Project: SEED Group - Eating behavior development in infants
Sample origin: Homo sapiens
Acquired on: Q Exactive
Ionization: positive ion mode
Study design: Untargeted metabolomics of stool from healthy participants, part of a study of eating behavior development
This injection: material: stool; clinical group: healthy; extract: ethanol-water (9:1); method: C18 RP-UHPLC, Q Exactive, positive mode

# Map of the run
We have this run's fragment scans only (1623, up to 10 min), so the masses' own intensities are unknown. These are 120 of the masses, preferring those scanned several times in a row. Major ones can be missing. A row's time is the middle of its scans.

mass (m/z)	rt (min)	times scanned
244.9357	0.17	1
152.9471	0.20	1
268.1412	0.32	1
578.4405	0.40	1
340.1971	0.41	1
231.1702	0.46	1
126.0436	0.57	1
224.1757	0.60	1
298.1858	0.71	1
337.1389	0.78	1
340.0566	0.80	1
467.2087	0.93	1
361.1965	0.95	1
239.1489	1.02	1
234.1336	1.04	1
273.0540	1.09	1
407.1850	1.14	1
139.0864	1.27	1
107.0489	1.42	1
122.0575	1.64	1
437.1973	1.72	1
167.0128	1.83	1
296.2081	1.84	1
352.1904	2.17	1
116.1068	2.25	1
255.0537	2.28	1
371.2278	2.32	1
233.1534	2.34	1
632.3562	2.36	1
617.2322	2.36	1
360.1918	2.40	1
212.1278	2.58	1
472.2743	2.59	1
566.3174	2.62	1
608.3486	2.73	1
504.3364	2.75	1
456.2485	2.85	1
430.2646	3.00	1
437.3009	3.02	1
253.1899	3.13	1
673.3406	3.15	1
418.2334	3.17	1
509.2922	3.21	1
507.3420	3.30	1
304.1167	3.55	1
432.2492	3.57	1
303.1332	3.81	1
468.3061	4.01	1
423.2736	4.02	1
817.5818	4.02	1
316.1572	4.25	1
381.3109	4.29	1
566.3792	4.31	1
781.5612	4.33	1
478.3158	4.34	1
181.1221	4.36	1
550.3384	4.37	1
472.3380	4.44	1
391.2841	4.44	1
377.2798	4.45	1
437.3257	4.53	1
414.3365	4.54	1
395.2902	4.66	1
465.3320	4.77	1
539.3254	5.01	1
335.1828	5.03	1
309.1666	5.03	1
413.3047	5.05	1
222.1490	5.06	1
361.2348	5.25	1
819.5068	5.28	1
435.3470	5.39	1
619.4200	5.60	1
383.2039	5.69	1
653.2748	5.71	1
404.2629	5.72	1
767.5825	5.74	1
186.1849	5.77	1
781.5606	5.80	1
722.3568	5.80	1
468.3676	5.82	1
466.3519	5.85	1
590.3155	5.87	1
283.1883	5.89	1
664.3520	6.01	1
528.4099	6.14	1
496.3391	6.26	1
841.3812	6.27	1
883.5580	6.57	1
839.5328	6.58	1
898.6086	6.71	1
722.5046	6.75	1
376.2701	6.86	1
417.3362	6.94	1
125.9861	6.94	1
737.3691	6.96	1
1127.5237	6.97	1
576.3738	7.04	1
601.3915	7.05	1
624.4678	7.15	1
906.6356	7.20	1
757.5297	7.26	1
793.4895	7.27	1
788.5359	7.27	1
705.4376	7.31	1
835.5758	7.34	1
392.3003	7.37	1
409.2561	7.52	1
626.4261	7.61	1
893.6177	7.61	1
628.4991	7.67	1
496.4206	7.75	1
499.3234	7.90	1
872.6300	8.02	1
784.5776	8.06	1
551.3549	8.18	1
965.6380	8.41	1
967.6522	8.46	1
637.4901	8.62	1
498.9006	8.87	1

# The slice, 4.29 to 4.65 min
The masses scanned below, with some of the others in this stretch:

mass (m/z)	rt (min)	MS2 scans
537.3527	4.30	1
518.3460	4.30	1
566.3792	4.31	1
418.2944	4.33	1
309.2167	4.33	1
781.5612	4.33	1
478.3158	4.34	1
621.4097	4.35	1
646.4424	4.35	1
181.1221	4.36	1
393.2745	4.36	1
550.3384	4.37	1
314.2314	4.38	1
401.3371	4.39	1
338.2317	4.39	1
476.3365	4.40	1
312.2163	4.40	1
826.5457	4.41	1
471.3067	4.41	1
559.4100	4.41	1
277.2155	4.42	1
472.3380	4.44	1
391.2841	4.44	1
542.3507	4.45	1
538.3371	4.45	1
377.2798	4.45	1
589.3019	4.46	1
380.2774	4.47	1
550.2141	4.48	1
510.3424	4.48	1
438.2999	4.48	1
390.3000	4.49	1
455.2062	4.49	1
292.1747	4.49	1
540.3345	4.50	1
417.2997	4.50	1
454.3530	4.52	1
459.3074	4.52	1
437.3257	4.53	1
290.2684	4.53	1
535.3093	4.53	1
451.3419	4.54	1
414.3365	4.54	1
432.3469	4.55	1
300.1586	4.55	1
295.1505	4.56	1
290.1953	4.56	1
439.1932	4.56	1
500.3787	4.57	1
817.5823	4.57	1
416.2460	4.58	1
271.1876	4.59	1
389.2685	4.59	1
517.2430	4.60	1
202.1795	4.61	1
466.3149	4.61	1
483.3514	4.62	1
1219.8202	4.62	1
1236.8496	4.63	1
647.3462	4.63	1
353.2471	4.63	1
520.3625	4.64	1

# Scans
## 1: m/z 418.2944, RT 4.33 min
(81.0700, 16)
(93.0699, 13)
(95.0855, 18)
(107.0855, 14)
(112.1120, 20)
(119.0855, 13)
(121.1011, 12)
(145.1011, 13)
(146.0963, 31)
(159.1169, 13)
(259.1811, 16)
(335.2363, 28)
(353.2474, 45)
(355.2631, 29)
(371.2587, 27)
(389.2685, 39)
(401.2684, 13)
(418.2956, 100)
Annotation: Composition C25H40NO4+; not identified further.
Peak formulas, by exact mass:
- 418.2956: precursor
- 401.2684: C25H37O4+ (NH3 lost)
- 389.2685: C24H37O4+ (CH3N lost)
- 371.2587: C24H35O3+ (CH5NO lost)
- 355.2631: C24H35O2+ (CH5NO2 lost)
- 353.2474: C24H33O2+
- 335.2363: C24H31O+
- 159.1169: C12H15+
- 146.0963: C10H12N+
- 145.1011: C11H13+
- 121.1011: C9H13+
- 119.0855: C9H11+
- 112.1120: C7H14N+
- 107.0855: C8H11+
- 95.0855: C7H11+
- 93.0699: C7H9+
- 81.0700: C6H9+

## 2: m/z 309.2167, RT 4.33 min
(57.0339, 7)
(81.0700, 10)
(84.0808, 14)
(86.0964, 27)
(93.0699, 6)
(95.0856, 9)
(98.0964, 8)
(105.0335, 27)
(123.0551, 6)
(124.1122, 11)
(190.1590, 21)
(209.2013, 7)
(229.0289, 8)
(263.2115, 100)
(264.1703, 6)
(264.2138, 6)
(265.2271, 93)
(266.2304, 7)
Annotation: Tentative composition C17H29N2O3+.
Peak formulas, by exact mass:
- 265.2271: C16H29N2O+ (CO2 lost)
- 263.2115: C16H27N2O+ (CH2O2 lost)
- 209.2013: C13H25N2+ (C4H4O3 lost)
- 190.1590: C13H20N+ (C4H9NO3 lost)
- 124.1122: C8H14N+ (C9H15NO3 lost)
- 123.0551: C6H7N2O+ (C11H22O2 lost)
- 105.0335: C7H5O+
- 98.0964: C6H12N+
- 95.0856: C7H11+
- 93.0699: C7H9+
- 86.0964: C5H12N+
- 84.0808: C5H10N+
- 81.0700: C6H9+
- 57.0339: C3H5O+

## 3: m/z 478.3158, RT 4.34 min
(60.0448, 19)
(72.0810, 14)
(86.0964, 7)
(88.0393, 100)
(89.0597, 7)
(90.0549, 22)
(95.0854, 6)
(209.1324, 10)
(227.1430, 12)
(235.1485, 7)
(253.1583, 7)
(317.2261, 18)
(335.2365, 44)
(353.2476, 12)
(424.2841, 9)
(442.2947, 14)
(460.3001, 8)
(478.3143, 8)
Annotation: Likely formula C27H43NO6 ([M+H]+, ion C27H44NO6+). Likely class: Steroids and steroid derivatives.
Peak formulas, by exact mass:
- 478.3143: precursor
- 442.2947: C27H40NO4+ (2 H2O lost)
- 424.2841: C27H38NO3+ (3 H2O lost)
- 353.2476: C24H33O2+
- 335.2365: C24H31O+
- 317.2261: C24H29+
- 253.1583: C18H21O+
- 235.1485: C18H19+
- 227.1430: C16H19O+
- 209.1324: C16H17+
- 95.0854: C7H11+
- 90.0549: C3H8NO2+
- 88.0393: C3H6NO2+
- 86.0964: C5H12N+
- 72.0810: C4H10N+
- 60.0448: C2H6NO+

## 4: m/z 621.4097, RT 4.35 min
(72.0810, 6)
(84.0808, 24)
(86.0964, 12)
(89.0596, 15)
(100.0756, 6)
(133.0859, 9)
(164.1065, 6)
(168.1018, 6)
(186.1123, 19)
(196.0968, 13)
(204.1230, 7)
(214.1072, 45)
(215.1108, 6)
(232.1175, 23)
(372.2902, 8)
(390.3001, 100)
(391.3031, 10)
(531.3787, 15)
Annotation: Tentative composition C34H57N2O8+.
Peak formulas, by exact mass:
- 531.3787: C31H51N2O5+ (C3H6O3 lost)
- 390.3001: C24H40NO3+
- 372.2902: C24H38NO2+
- 232.1175: C10H18NO5+
- 214.1072: C10H16NO4+
- 204.1230: C9H18NO4+
- 196.0968: C10H14NO3+
- 186.1123: C9H16NO3+
- 168.1018: C9H14NO2+
- 164.1065: C10H14NO+
- 100.0756: C5H10NO+
- 86.0964: C5H12N+
- 84.0808: C5H10N+
- 72.0810: C4H10N+

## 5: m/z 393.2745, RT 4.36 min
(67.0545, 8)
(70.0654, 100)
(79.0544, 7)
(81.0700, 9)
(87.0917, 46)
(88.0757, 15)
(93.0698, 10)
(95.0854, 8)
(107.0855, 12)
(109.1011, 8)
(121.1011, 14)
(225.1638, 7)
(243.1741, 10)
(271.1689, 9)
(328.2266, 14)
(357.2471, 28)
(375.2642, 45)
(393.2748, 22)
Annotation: Likely formula C22H36N2O4 ([M+H]+, ion C22H37N2O4+).
Peak formulas, by exact mass:
- 393.2748: precursor
- 375.2642: C22H35N2O3+ (H2O lost)
- 328.2266: C21H30NO2+
- 243.1741: C17H23O+ (C5H14N2O3 lost)
- 121.1011: C9H13+
- 109.1011: C8H13+
- 107.0855: C8H11+
- 95.0854: C7H11+
- 93.0698: C7H9+
- 88.0757: C4H10NO+
- 87.0917: C4H11N2+
- 81.0700: C6H9+
- 79.0544: C6H7+
- 70.0654: C4H8N+
- 67.0545: C5H7+

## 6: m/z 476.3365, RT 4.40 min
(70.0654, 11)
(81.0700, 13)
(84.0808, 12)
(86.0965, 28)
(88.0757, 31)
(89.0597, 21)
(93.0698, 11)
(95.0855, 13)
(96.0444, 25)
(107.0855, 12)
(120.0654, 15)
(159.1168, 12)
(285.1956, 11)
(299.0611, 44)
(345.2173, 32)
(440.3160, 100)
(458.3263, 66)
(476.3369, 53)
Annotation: Composition C28H46NO5+; not identified further. Likely class: Steroids and steroid derivatives.
Peak formulas, by exact mass:
- 476.3369: precursor
- 458.3263: C28H44NO4+ (H2O lost)
- 440.3160: C28H42NO3+ (2 H2O lost)
- 159.1168: C12H15+
- 120.0654: C4H10NO3+
- 107.0855: C8H11+
- 96.0444: C5H6NO+
- 95.0855: C7H11+
- 93.0698: C7H9+
- 88.0757: C4H10NO+
- 86.0965: C5H12N+
- 84.0808: C5H10N+
- 81.0700: C6H9+
- 70.0654: C4H8N+

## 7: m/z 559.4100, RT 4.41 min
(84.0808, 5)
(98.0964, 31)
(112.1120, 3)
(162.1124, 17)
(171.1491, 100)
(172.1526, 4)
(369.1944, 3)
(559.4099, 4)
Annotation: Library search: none. Candidate ion formulas, none certain: C33H55N2O5+, score 0.69. Under C33H55N2O5+: peaks explained: 171.1491 C9H19N2O+, 162.1124 C7H16NO3+, 98.0964 C6H12N+, 84.0808 C5H10N+.

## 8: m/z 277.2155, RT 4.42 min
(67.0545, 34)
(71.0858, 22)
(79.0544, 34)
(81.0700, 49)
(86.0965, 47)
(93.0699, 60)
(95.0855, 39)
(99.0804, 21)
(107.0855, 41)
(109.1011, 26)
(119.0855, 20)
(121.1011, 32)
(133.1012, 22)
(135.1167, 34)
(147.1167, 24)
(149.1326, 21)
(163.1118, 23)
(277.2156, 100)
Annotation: Lipid FA 18:4 (C18H28O2, [M+H]+), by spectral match. (fatty acid).
Peak formulas, by exact mass:
- 277.2156: precursor
- 163.1118: C11H15O+ (C7H14O lost)
- 149.1326: C11H17+ (C7H12O2 lost)
- 147.1167: C11H15+ (C7H14O2 lost)
- 135.1167: C10H15+ (C8H14O2 lost)
- 133.1012: C10H13+ (C8H16O2 lost)
- 121.1011: C9H13+ (C9H16O2 lost)
- 119.0855: C9H11+ (C9H18O2 lost)
- 109.1011: C8H13+ (C10H16O2 lost)
- 107.0855: C8H11+ (C10H18O2 lost)
- 99.0804: C6H11O+ (C12H18O lost)
- 95.0855: C7H11+ (C11H18O2 lost)
- 93.0699: C7H9+ (C11H20O2 lost)
- 81.0700: C6H9+ (C12H20O2 lost)
- 79.0544: C6H7+ (C12H22O2 lost)
- 71.0858: C5H11+
- 67.0545: C5H7+

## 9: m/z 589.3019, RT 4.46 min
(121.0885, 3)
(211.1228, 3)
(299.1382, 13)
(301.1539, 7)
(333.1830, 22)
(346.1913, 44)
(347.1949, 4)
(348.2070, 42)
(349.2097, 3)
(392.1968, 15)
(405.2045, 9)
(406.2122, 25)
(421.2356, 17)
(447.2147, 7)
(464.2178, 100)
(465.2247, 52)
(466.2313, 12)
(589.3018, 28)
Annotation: Likely formula C33H40N4O6 ([M+H]+, ion C33H41N4O6+). Likely class: Tetrapyrroles and derivatives.
Structure candidates for C33H40N4O6 [M+H]+, most likely first:
- 10% CC=C1C(=CC2=NC(=Cc3[nH]c(CC4NC(=O)C(CC)=C4C)c(C)c3CCC(=O)O)C(CCC(=O)O)=C2C)NC(=O)C1C (in silico)
- 90% none of these
Peak formulas, by exact mass:
- 589.3018: precursor
- 465.2247: C26H31N3O5+•
- 464.2178: C26H30N3O5+ (C7H11NO lost)
- 406.2122: C24H28N3O3+ (C9H13NO3 lost)
- 392.1968: C23H26N3O3+ (C10H15NO3 lost)
- 348.2070: C22H26N3O+
- 346.1913: C22H24N3O+
- 333.1830: C21H23N3O+•
- 301.1539: C17H21N2O3+
- 299.1382: C17H19N2O3+

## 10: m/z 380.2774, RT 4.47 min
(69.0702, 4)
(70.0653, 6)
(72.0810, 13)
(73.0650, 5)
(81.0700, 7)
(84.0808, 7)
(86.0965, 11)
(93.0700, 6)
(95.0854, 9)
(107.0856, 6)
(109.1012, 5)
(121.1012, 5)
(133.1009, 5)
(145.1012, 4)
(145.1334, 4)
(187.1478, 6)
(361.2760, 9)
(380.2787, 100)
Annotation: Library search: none. No formula scored well. Small ions: 145.1334 C7H17N2O+, 145.1012 C11H13+, 133.1009 C10H13+, 121.1012 C9H13+, 109.1012 C8H13+, 107.0856 C8H11+, 95.0854 C7H11+, 93.0700 C7H9+, 86.0965 C5H12N+, 84.0808 C5H10N+, 81.0700 C6H9+, 73.0650 C4H9O+, 72.0810 C4H10N+, 70.0653 C4H8N+, 69.0702 C5H9+.

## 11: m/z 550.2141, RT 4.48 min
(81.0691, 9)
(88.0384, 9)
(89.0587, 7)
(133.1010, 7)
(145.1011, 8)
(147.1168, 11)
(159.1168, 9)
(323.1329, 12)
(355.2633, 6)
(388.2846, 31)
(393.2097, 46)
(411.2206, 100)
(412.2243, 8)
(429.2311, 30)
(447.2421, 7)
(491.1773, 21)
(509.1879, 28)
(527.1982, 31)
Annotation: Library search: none. No formula scored well. Small ions: 159.1168 C12H15+, 147.1168 C11H15+, 145.1011 C11H13+, 133.1010 C10H13+.

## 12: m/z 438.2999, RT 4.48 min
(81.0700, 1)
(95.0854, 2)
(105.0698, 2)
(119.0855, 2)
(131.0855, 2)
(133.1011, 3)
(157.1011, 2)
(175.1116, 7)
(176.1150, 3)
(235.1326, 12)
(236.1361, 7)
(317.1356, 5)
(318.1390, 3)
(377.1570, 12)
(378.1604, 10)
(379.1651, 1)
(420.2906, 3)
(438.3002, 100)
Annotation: Tentative composition C28H40NO3+.

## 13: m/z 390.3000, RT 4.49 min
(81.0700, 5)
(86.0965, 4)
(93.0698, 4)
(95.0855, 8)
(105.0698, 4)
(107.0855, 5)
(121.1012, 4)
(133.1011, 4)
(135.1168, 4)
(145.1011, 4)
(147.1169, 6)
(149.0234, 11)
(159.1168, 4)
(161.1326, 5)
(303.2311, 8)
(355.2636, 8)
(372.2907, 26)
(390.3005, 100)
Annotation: Composition C24H40NO3+; not identified further. Likely class: Steroids and steroid derivatives.
Peak formulas, by exact mass:
- 390.3005: precursor
- 372.2907: C24H38NO2+ (H2O lost)
- 355.2636: C24H35O2+ (H2O + NH3 lost)
- 303.2311: C20H31O2+ (C4H9NO lost)
- 161.1326: C12H17+
- 159.1168: C12H15+
- 149.0234: C8H5O3+
- 147.1169: C11H15+
- 145.1011: C11H13+
- 135.1168: C10H15+
- 133.1011: C10H13+
- 121.1012: C9H13+
- 107.0855: C8H11+
- 105.0698: C8H9+
- 95.0855: C7H11+
- 93.0698: C7H9+
- 86.0965: C5H12N+
- 81.0700: C6H9+

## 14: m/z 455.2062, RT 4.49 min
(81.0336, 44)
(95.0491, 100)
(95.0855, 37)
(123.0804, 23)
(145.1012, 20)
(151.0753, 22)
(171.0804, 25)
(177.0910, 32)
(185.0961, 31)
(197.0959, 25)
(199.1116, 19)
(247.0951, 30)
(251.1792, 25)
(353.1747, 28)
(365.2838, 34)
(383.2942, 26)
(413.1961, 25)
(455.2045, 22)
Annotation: Composition C26H31O7+; not identified further.
Structure candidates, most likely first:
- 5% C=C1C(C2C=CC(=O)OC(C)(C)C2CC(=O)OC)CCC2(C)C(c3ccoc3)OC(=O)CC12O as [M+H-H2O]+
- 5% CC1(C)C(=O)C=C2OC3(C)C45CC(=O)OC(c6ccoc6)C4(C)CCC35C2(C)C1CC(=O)O as [M+H]+ (in silico)
- 3% COC(=O)C(O)C1C(C)(C)OC(=O)CC2OC34CC(=O)OC(c5ccoc5)C3(C)CCC(C4)C21C as [M+H-2H2O]+
- 87% none of these
Peak formulas, by exact mass:
- 455.2045: precursor
- 413.1961: C24H29O6+ (C2H2O lost)
- 353.1747: C22H25O4+ (C4H6O3 lost)
- 251.1792: C19H23+
- 199.1116: C14H15O+
- 197.0959: C14H13O+
- 185.0961: C13H13O+
- 177.0910: C11H13O2+
- 171.0804: C12H11O+
- 151.0753: C9H11O2+
- 145.1012: C11H13+
- 123.0804: C8H11O+
- 95.0855: C7H11+
- 95.0491: C6H7O+
- 81.0336: C5H5O+

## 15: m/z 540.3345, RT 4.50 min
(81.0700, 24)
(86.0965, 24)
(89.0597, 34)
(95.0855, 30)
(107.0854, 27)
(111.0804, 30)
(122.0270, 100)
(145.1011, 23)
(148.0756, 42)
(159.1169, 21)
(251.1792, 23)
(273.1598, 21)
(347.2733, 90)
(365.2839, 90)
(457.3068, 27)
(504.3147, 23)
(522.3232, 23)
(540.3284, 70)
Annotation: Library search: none. Candidate ion formulas, none certain: C29H50NO6S+, score 0.89. Top candidate: [M+H]+ of C29H49NO6S. Under C29H50NO6S+: fragments: 522.3232 C29H48NO5S+, 504.3147 C29H46NO4S+, 365.2839 C26H37O+, 347.2733 C26H35+, 251.1792 C19H23+, 159.1169 C12H15+, 148.0756 C9H10NO+, 145.1011 C11H13+, 122.0270 C3H8NO2S+, 111.0804 C7H11O+, 107.0854 C8H11+, 95.0855 C7H11+, 86.0965 C5H12N+, 81.0700 C6H9+. Precursor loses H2O to 522.3232, 2 H2O to 504.3147.

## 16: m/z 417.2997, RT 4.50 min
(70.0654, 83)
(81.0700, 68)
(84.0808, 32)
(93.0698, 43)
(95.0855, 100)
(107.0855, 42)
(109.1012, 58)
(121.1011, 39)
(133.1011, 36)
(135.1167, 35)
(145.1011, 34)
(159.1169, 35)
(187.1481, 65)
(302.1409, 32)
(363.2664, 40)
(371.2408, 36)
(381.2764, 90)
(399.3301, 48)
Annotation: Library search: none. No formula scored well. Small ions: 159.1169 C12H15+, 145.1011 C11H13+, 135.1167 C10H15+, 133.1011 C10H13+, 121.1011 C9H13+, 109.1012 C8H13+, 107.0855 C8H11+, 95.0855 C7H11+, 93.0698 C7H9+, 84.0808 C5H10N+, 81.0700 C6H9+, 70.0654 C4H8N+.

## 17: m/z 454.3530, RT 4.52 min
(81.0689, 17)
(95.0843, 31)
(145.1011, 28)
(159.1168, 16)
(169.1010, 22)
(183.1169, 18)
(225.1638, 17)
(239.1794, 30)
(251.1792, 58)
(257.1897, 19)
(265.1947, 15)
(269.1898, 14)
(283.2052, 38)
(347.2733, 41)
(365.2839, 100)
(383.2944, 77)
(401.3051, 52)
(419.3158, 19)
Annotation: Likely formula C26H44O5 ([M+NH4]+, ion C26H48NO5+). Likely class: Steroids and steroid derivatives.
Peak formulas, by exact mass:
- 419.3158: C26H43O4+ (H2O + NH3 lost)
- 401.3051: C26H41O3+ (2 H2O + NH3 lost)
- 383.2944: C26H39O2+
- 365.2839: C26H37O+
- 239.1794: C18H23+
- 225.1638: C17H21+
- 183.1169: C14H15+
- 169.1010: C13H13+
- 159.1168: C12H15+
- 145.1011: C11H13+
- 81.0689: C6H9+

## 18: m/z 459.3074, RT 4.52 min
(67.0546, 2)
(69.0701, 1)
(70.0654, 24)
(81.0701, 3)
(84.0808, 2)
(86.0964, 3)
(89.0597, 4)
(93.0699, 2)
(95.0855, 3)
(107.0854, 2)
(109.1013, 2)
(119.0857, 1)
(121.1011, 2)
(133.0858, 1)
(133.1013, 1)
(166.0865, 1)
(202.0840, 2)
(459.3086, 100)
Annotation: Elutes with scan 17, and the two masses fit one molecule, C26H44O5, as [M+NH4]+ there and [M+Na]+ here. Going by this scan only: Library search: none. Candidate ion formulas, none certain: C23H43N2O7+, score 0.10. Small ions: 166.0865 C9H12NO2+, 133.1013 C10H13+, 133.0858 C6H13O3+, 121.1011 C9H13+, 119.0857 C9H11+, 109.1013 C8H13+, 107.0854 C8H11+, 95.0855 C7H11+, 93.0699 C7H9+, 89.0597 C4H9O2+, 86.0964 C5H12N+, 84.0808 C5H10N+, 81.0701 C6H9+, 70.0654 C4H8N+, 69.0701 C5H9+, 67.0546 C5H7+.

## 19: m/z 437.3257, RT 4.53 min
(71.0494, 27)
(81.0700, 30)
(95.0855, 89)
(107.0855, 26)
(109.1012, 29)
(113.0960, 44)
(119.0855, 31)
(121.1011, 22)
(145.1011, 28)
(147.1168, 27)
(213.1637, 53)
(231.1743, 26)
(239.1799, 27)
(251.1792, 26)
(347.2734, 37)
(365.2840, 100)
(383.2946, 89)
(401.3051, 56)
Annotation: Elutes with scan 17, and together they fit one molecule, C26H44O5, as [M+NH4]+ there and [M+H]+ here. Going by this scan only: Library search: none. No formula scored well. Precursor loses 2 H2O to 401.3051, 3 H2O to 383.2946. Small ions: 147.1168 C11H15+, 145.1011 C11H13+, 121.1011 C9H13+, 119.0855 C9H11+, 113.0960 C7H13O+, 109.1012 C8H13+, 107.0855 C8H11+, 95.0855 C7H11+, 81.0700 C6H9+, 71.0494 C4H7O+.

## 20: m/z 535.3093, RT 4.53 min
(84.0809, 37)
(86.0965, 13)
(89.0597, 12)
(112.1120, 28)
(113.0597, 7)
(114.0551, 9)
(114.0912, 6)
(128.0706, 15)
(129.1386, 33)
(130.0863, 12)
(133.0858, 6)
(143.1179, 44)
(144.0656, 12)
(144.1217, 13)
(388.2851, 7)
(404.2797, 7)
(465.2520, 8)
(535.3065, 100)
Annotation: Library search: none. No formula scored well. Small ions: 144.0656 C6H10NO3+, 143.1179 C7H15N2O+, 133.0858 C6H13O3+, 130.0863 C6H12NO2+, 129.1386 C7H17N2+, 128.0706 C6H10NO2+, 114.0912 C6H12NO+, 114.0551 C5H8NO2+, 113.0597 C6H9O2+, 112.1120 C7H14N+, 89.0597 C4H9O2+, 86.0965 C5H12N+, 84.0809 C5H10N+.

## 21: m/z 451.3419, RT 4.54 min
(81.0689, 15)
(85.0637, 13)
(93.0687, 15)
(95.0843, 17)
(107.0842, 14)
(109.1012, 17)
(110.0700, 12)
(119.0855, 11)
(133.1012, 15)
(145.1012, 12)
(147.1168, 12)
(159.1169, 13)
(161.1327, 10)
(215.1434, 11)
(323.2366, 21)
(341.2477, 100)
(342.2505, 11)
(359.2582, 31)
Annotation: Composition C27H47O5+; not identified further. A better scan would help confirm this.

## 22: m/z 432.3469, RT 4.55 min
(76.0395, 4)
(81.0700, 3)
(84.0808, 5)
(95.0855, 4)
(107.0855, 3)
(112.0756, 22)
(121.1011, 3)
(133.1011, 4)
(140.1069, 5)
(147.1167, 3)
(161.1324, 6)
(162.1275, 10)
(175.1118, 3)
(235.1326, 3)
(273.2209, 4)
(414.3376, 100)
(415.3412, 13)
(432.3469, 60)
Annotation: [M+H]+ of C27H45NO3; a weak lead is CC1CNC2C(C)C3C(CC4C5CCC6CC(O)CCC6(C)C5CCC43C)OC2(O)C1 or something close to it. Likely class: Steroids and steroid derivatives.
Structure candidates for C27H45NO3 [M+H]+, most likely first:
- 35% CC1CNC2C(C)C3C(CC4C5CCC6CC(O)CCC6(C)C5CCC43C)OC2(O)C1
- 6% CC1CNC2(CC1O)OC1CC3C4CCC5CC(O)CCC5(C)C4CCC3(C)C1C2C
- 3% Peimine, CC1CCC2N(C1)CC1C3CC4C(CC(O)C5CC(O)CCC54C)C3CCC1C2(C)O
- 56% none of these
Peak formulas, by exact mass:
- 432.3469: precursor
- 414.3376: C27H44NO2+ (H2O lost)
- 162.1275: C11H16N+
- 161.1324: C12H17+
- 140.1069: C8H14NO+
- 112.0756: C6H10NO+
- 84.0808: C5H10N+

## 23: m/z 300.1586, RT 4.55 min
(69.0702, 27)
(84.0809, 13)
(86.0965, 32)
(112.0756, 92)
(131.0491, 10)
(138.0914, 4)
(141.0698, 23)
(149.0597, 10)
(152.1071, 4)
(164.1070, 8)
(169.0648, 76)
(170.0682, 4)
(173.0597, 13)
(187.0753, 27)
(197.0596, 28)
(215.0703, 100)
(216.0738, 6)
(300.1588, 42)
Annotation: Tentatively O=C(C=CC=CC=Cc1ccc(O)c(O)c1)N1CCCCC1 (C18H21NO3, [M+H]+).
Structure candidates for C18H21NO3 [M+H]+, most likely first:
- 56% O=C(C=CC=CC=Cc1ccc(O)c(O)c1)N1CCCCC1
- 44% none of these
Peak formulas, by exact mass:
- 300.1588: precursor
- 215.0703: C13H11O3+ (C5H11N lost)
- 197.0596: C13H9O2+ (C5H13NO lost)
- 187.0753: C12H11O2+ (C6H11NO lost)
- 173.0597: C11H9O2+ (C7H13NO lost)
- 169.0648: C12H9O+ (C6H13NO2 lost)
- 164.1070: C10H14NO+ (C8H8O2 lost)
- 152.1071: C9H14NO+ (C9H8O2 lost)
- 149.0597: C9H9O2+ (C9H13NO lost)
- 141.0698: C11H9+ (C7H13NO3 lost)
- 131.0491: C9H7O+ (C9H15NO2 lost)
- 112.0756: C6H10NO+ (C12H12O2 lost)
- 86.0965: C5H12N+
- 84.0809: C5H10N+
- 69.0702: C5H9+

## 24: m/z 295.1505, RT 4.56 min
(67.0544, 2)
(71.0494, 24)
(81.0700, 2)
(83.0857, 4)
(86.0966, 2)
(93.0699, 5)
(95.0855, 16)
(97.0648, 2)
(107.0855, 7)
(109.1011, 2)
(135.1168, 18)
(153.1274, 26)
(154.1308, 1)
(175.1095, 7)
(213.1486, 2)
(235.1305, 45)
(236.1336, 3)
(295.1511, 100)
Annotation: Likely formula C14H24O5 ([M+Na]+, ion C14H24NaO5+). A better scan would help confirm this.
Peak formulas, by exact mass:
- 295.1511: precursor
- 235.1305: C12H20NaO3+ (C2H4O2 lost)
- 213.1486: C12H21O3+ (C2H3NaO2 lost)
- 175.1095: C10H16NaO+ (C4H8O4 lost)
- 153.1274: C10H17O+ (C4H7NaO4 lost)
- 135.1168: C10H15+ (C4H9NaO5 lost)
- 109.1011: C8H13+ (C6H11NaO5 lost)
- 107.0855: C8H11+ (C6H13NaO5 lost)
- 95.0855: C7H11+
- 93.0699: C7H9+
- 83.0857: C6H11+
- 81.0700: C6H9+
- 71.0494: C4H7O+

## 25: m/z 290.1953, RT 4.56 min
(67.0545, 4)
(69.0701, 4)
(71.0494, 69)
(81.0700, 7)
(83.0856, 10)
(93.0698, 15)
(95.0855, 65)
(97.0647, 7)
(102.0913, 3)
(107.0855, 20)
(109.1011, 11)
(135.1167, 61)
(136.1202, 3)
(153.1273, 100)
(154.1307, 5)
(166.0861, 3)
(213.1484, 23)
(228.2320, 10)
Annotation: Comes out with scan 24, and the two masses fit one molecule, C14H24O5, as [M+Na]+ there and [M+NH4]+ here. The ion is then C14H28NO5+.
Peak formulas, by exact mass:
- 213.1484: C12H21O3+ (C2H7NO2 lost)
- 153.1273: C10H17O+ (C4H11NO4 lost)
- 135.1167: C10H15+
- 109.1011: C8H13+ (C6H15NO5 lost)
- 107.0855: C8H11+
- 97.0647: C6H9O+ (C8H19NO4 lost)
- 95.0855: C7H11+ (C7H17NO5 lost)
- 93.0698: C7H9+
- 83.0856: C6H11+
- 81.0700: C6H9+
- 71.0494: C4H7O+
- 67.0545: C5H7+

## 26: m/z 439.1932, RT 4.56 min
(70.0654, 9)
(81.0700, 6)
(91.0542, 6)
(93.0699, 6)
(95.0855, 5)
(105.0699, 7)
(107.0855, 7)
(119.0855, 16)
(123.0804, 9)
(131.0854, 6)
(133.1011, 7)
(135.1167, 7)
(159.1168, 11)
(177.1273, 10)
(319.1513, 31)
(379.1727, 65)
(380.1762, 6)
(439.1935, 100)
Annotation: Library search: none. No formula scored well. Precursor loses C2H4O2 to 379.1727. Small ions: 159.1168 C12H15+, 135.1167 C10H15+, 133.1011 C10H13+, 131.0854 C10H11+, 123.0804 C8H11O+, 119.0855 C9H11+, 107.0855 C8H11+, 105.0699 C8H9+, 95.0855 C7H11+, 93.0699 C7H9+, 91.0542 C7H7+, 81.0700 C6H9+, 70.0654 C4H8N+.

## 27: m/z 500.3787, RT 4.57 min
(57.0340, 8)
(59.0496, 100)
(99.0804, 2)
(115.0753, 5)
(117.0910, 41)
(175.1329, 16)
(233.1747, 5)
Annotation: [M+NH4]+ of C24H50O9, probably PPG (8), CC(O)COC(C)COC(C)COC(C)COC(C)COC(C)COC(C)COC(C)CO. Likely class: Organooxygen compounds.
Structure candidates for C24H50O9 [M+NH4]+, most likely first:
- 72% PPG (8), CC(O)COC(C)COC(C)COC(C)COC(C)COC(C)COC(C)COC(C)CO
- 6% CC(O)COC(C)COC(C)COC(C)COCC(C)OCC(C)OCC(C)OCC(C)O
- 22% none of these
Peak formulas, by exact mass:
- 233.1747: C12H25O4+
- 175.1329: C9H19O3+
- 117.0910: C6H13O2+
- 115.0753: C6H11O2+
- 59.0496: C3H7O+
- 57.0340: C3H5O+

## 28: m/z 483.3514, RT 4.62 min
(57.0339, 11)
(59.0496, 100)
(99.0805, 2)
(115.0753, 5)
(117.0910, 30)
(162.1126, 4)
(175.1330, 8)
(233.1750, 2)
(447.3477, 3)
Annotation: Elutes with scan 27, and the two masses fit one molecule, C24H50O9, as [M+NH4]+ there and [M+H]+ here. C24H50O9, seen as [M+H]+. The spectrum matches PPG (8), CC(O)COC(C)COC(C)COC(C)COC(C)COC(C)COC(C)COC(C)CO (MSI level 2). Isomers are not excluded. (Organooxygen compounds).
Peak formulas, by exact mass:
- 233.1750: C12H25O4+
- 175.1330: C9H19O3+
- 117.0910: C6H13O2+
- 115.0753: C6H11O2+
- 99.0805: C6H11O+
- 59.0496: C3H7O+
- 57.0339: C3H5O+

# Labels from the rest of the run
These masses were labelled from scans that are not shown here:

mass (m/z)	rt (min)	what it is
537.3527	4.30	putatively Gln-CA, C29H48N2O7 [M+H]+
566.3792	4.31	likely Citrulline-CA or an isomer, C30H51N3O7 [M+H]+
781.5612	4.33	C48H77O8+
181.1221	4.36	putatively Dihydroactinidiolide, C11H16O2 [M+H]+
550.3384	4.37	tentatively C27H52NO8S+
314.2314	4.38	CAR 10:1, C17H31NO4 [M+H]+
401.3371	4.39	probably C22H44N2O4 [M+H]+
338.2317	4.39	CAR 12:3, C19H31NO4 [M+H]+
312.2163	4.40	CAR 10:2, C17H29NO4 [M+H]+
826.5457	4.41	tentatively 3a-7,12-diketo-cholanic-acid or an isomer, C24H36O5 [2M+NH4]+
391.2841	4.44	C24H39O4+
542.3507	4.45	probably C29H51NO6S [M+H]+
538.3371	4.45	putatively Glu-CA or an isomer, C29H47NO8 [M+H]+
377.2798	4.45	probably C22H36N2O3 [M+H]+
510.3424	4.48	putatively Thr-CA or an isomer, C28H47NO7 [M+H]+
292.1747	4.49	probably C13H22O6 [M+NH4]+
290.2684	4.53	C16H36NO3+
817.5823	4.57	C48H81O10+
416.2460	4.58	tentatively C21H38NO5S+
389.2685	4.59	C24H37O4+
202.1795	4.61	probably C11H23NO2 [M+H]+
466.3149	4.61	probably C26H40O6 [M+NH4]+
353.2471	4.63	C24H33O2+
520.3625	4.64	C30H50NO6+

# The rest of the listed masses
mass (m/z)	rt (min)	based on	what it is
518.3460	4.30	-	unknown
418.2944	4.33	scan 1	C25H40NO4+
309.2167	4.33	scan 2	tentatively C17H29N2O3+
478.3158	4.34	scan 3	probably C27H43NO6 [M+H]+
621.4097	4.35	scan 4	tentatively C34H57N2O8+
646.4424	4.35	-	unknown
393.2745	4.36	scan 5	probably C22H36N2O4 [M+H]+
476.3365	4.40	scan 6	C28H46NO5+
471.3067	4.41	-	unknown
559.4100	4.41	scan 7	unknown
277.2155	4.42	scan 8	putatively FA 18:4, C18H28O2 [M+H]+
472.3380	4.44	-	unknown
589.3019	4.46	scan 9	probably C33H40N4O6 [M+H]+
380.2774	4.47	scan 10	unknown
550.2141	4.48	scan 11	unknown
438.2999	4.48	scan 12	tentatively C28H40NO3+
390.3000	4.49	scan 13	C24H40NO3+
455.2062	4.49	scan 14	C26H31O7+
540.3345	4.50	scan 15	unknown
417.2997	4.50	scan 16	unknown
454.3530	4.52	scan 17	probably C26H44O5 [M+NH4]+
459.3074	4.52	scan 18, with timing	probably [M+Na]+ of the molecule that gives 454.3530 (C26H44O5)
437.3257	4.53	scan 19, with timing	probably [M+H]+ of the molecule that gives 454.3530 (C26H44O5)
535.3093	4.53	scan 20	unknown
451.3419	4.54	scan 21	probably C27H47O5+
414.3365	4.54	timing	probably [M+H-H2O]+ of the molecule that gives 432.3469 (C27H45NO3)
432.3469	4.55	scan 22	tentatively CC1CNC2C(C)C3C(CC4C5CCC6CC(O)CCC6(C)C5CCC43C)OC2(O)C1 or an isomer, C27H45NO3 [M+H]+
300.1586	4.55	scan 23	tentatively O=C(C=CC=CC=Cc1ccc(O)c(O)c1)N1CCCCC1, C18H21NO3 [M+H]+
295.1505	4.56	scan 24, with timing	probably [M+Na]+ of the molecule that gives 290.1953 (C14H24O5)
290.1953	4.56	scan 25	probably C14H24O5 [M+NH4]+
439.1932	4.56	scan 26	unknown
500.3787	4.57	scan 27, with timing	probably [M+NH4]+ of the molecule that gives 483.3514 (putatively PPG (8)), usually a lab contaminant
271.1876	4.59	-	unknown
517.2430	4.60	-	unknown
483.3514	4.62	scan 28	putatively PPG (8), C24H50O9 [M+H]+, usually a lab contaminant
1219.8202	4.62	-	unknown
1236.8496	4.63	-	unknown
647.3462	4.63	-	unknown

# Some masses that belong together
- At 4.52 min, 3 masses probably come from one molecule, C26H44O5: 454.3530 [M+NH4]+, 437.3257 [M+H]+ and 459.3074 [M+Na]+.
- At 4.55 min, 2 masses probably come from one molecule, tentatively CC1CNC2C(C)C3C(CC4C5CCC6CC(O)CCC6(C)C5CCC43C)OC2(O)C1 or an isomer (C27H45NO3): 432.3469 [M+H]+ and 414.3365 [M+H-H2O]+.
- At 4.56 min, 2 masses probably come from one molecule, C14H24O5: 290.1953 [M+NH4]+ and 295.1505 [M+Na]+.
- At 4.62 min, 2 masses probably come from one molecule, putatively PPG (8) (C24H50O9), usually a lab contaminant: 483.3514 [M+H]+ and 500.3787 [M+NH4]+.